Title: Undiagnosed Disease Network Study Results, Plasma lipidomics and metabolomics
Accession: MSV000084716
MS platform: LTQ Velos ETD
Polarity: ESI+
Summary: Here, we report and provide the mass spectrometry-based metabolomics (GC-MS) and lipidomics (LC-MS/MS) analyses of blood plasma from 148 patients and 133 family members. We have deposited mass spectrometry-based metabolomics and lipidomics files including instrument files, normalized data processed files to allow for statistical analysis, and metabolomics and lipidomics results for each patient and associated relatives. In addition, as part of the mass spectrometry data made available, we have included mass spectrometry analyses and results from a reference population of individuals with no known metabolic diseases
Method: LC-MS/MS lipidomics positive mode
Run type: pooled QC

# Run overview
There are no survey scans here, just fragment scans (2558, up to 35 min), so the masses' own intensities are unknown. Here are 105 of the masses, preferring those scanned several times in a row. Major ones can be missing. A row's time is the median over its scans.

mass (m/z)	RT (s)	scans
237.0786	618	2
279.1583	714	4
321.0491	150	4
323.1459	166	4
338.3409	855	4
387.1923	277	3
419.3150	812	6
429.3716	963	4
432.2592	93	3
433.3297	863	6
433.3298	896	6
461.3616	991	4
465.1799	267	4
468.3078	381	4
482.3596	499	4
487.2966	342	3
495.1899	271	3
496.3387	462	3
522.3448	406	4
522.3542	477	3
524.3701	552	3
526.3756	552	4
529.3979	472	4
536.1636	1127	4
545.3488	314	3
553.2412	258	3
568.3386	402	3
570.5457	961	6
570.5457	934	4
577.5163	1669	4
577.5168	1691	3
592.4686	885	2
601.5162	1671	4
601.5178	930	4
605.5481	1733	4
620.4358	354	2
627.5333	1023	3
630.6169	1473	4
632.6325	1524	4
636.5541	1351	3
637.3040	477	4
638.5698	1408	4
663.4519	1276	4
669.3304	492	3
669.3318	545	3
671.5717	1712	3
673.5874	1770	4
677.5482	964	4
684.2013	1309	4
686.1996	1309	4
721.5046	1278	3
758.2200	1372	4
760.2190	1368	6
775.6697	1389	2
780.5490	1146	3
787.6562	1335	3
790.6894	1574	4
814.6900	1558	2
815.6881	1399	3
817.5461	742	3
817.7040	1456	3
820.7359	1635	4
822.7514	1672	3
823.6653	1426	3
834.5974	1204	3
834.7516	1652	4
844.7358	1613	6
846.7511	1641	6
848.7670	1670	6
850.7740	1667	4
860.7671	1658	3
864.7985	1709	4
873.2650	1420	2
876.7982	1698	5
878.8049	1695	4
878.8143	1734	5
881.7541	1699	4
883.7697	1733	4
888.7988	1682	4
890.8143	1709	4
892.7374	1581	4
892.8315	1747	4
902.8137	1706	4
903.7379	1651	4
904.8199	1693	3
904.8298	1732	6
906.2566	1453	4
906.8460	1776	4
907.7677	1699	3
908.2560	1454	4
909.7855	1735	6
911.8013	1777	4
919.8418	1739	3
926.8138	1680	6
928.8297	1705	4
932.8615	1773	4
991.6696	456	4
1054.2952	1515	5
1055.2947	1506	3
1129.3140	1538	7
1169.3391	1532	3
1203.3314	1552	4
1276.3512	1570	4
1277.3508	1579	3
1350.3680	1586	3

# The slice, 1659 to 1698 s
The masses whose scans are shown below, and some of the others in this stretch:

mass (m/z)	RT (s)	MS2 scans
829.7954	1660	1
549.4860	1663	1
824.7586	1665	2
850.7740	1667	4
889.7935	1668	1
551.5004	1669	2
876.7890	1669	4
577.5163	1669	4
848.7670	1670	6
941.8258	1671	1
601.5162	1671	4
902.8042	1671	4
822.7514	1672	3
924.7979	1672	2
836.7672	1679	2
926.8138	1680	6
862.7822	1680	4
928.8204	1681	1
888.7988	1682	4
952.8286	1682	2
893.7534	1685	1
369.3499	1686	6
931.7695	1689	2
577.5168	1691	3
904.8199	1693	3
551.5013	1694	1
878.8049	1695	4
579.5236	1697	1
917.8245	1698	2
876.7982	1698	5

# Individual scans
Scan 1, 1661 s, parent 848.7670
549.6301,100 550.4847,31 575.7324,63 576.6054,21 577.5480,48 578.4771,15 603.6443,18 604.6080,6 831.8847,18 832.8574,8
Tentative composition C53H102NO6+.

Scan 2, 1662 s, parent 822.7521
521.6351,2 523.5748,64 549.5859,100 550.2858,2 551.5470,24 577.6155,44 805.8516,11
Ion formula C51H100NO6+; adduct and structure open. This scan alone may not settle the call.

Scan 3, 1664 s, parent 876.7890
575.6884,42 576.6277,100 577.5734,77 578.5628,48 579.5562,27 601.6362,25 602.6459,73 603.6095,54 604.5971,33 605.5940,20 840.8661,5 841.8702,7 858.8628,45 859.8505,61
Tentative composition C55H104NO6+. The selected precursor is its M+2 isotope peak.

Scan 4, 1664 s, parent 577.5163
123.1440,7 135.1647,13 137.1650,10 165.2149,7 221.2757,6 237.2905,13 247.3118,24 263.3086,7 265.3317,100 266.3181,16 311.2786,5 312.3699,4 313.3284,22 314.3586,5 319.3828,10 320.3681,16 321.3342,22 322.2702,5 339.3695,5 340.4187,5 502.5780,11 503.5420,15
Ion formula C37H69O4+; adduct and structure open. This scan alone may not settle the call.

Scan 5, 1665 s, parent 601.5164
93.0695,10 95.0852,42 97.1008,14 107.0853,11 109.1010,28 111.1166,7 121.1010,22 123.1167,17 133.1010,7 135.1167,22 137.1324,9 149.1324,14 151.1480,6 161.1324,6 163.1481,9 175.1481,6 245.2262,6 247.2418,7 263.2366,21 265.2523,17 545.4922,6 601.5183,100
C39H69O4+; most likely C39H70O5 as [M+H-H2O]+. No structure assigned.
Peaks:
- 601.5183: precursor
- 545.4922: C36H65O3+
- 265.2523: C18H33O+
- 263.2366: C18H31O+
- 247.2418: C18H31+
- 245.2262: C18H29+
- 175.1481: C13H19+
- 163.1481: C12H19+
- 161.1324: C12H17+
- 151.1480: C11H19+
- 149.1324: C11H17+
- 137.1324: C10H17+
- 135.1167: C10H15+
- 133.1010: C10H13+
- 123.1167: C9H15+
- 121.1010: C9H13+
- 111.1166: C8H15+
- 109.1010: C8H13+
- 107.0853: C8H11+
- 97.1008: C7H13+
- 95.0852: C7H11+
- 93.0695: C7H9+

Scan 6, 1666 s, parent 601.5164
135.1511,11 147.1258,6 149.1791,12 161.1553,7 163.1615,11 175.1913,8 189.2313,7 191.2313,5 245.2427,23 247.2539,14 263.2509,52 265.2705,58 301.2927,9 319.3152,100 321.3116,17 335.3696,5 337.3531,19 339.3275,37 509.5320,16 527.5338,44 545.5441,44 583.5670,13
Tentative composition C39H69O4+. This scan alone may not settle the call.

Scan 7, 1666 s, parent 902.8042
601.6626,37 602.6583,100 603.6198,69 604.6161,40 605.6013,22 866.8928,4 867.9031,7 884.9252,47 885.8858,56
Tentative composition C57H106NO6+. The selected precursor is its M+2 isotope peak.

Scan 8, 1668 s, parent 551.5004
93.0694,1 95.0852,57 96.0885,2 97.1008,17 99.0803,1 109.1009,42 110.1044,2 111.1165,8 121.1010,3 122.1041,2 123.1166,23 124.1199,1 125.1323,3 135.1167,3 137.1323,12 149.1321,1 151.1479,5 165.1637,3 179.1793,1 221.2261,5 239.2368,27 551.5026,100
Ion formula C35H67O4+; adduct and structure open. Likely class: Glycerolipids.
Peaks:
- 551.5026: precursor
- 239.2368: C16H31O+
- 221.2261: C16H29+
- 165.1637: C12H21+
- 151.1479: C11H19+
- 137.1323: C10H17+
- 135.1167: C10H15+
- 125.1323: C9H17+
- 123.1166: C9H15+
- 121.1010: C9H13+
- 111.1165: C8H15+
- 109.1009: C8H13+
- 97.1008: C7H13+
- 95.0852: C7H11+

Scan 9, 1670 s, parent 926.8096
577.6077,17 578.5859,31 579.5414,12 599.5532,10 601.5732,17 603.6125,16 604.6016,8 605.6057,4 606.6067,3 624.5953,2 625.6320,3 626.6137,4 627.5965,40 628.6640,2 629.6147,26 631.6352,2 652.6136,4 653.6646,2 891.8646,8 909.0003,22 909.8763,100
Ion formula C59H108NO6+; adduct and structure open. This scan alone may not settle the call.

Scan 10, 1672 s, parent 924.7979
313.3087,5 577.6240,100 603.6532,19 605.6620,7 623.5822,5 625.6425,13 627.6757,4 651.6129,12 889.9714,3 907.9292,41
Tentative composition C59H106NO6+. This scan alone may not settle the call.

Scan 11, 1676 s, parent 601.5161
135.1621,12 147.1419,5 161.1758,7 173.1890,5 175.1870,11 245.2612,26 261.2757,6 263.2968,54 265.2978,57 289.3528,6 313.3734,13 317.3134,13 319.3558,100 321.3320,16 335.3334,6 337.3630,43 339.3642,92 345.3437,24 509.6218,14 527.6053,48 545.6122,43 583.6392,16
Tentative composition C39H69O4+. This scan alone may not settle the call.

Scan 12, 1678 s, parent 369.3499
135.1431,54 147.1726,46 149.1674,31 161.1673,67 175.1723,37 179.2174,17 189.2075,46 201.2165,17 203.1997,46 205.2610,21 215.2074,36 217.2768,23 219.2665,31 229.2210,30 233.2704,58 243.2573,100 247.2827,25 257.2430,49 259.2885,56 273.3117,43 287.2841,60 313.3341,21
Tentative composition C27H45+. This scan alone may not settle the call. Much of the strong signal is not assigned to this ion.

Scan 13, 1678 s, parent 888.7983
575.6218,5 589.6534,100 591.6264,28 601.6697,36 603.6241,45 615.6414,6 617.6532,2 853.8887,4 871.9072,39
Ion formula C56H106NO6+; adduct and structure open. This scan alone may not settle the call.

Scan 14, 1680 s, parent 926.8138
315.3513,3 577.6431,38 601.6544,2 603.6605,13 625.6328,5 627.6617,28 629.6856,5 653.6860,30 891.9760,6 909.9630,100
Tentative composition C59H108NO6+. Much of the strong signal is not assigned to this ion.

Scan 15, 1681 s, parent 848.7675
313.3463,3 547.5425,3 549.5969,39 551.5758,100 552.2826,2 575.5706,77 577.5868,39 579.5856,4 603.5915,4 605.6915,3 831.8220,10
C53H102NO6+; most likely C53H98O6 as [M+NH4]+. No structure assigned. Likely class: Glycerolipids. This scan alone may not settle the call.
Peaks:
- 551.5758: C37H75O2+
- 549.5969: C38H77O+

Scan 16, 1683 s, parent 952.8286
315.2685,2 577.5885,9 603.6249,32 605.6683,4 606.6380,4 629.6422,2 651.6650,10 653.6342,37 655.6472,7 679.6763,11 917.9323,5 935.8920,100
Tentative composition C61H110NO6+. This scan alone may not settle the call. Much of the strong signal is not assigned to this ion.

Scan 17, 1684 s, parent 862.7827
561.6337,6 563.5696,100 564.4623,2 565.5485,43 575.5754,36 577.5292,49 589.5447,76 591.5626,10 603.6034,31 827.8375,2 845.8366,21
Tentative composition C54H104NO6+.

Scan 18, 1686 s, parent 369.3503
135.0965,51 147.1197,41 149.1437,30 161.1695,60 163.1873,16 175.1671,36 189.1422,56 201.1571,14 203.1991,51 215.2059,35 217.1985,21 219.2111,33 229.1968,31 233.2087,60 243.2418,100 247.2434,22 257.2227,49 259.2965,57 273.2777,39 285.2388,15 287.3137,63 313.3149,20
Tentative composition C27H45+. This scan alone may not settle the call. Much of the strong signal is not assigned to this ion.

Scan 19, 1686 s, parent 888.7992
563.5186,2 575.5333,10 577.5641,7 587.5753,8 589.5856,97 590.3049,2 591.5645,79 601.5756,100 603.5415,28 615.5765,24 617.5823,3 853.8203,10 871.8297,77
Tentative composition C56H106NO6+. Much of the strong signal is not assigned to this ion.

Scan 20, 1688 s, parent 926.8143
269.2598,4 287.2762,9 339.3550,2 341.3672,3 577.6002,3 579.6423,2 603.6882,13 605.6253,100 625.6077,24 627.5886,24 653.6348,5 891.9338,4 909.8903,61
Ion formula C59H108NO6+; adduct and structure open. This scan alone may not settle the call.

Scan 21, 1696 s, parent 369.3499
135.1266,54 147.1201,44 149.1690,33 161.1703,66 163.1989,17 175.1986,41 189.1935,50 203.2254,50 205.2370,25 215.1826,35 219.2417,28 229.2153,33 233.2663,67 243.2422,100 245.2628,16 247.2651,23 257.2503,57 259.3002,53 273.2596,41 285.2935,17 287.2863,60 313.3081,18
Tentative composition C27H45+. This scan alone may not settle the call. Much of the strong signal is not assigned to this ion.

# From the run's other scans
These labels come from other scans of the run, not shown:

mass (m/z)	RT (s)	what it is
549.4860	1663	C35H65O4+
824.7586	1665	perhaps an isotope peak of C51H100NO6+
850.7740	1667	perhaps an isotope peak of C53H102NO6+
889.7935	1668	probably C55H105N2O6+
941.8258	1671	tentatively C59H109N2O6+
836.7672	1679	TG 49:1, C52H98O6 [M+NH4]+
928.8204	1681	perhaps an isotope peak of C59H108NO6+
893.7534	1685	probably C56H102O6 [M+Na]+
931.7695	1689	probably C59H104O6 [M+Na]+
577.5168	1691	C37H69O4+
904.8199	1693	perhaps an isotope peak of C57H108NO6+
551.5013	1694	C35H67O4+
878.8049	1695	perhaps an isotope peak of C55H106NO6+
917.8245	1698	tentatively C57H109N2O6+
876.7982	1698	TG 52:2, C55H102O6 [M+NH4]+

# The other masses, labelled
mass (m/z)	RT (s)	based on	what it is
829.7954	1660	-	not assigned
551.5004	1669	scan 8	C35H67O4+
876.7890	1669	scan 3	perhaps an isotope peak of C55H104NO6+
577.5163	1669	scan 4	probably C37H69O4+
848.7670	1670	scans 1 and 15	probably C53H98O6 [M+NH4]+
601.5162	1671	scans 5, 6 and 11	probably C39H70O5 [M+H-H2O]+
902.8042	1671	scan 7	perhaps an isotope peak of C57H106NO6+
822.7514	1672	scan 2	probably C51H100NO6+
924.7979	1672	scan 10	tentatively C59H106NO6+
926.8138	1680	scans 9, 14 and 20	probably C59H108NO6+
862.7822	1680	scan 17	tentatively C54H104NO6+
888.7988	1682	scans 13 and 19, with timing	probably [M+NH4]+ of the molecule that gives 893.7534 (C56H102O6)
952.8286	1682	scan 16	tentatively C61H110NO6+ (the spectrum may be mixed)
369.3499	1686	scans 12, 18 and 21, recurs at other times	tentatively C27H45+ (the spectrum may be mixed) (perhaps background, or a peak's tail)
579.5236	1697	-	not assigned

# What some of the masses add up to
- At 1685 s, 2 masses probably come from one molecule, C56H102O6: 893.7534 [M+Na]+ and 888.7988 [M+NH4]+.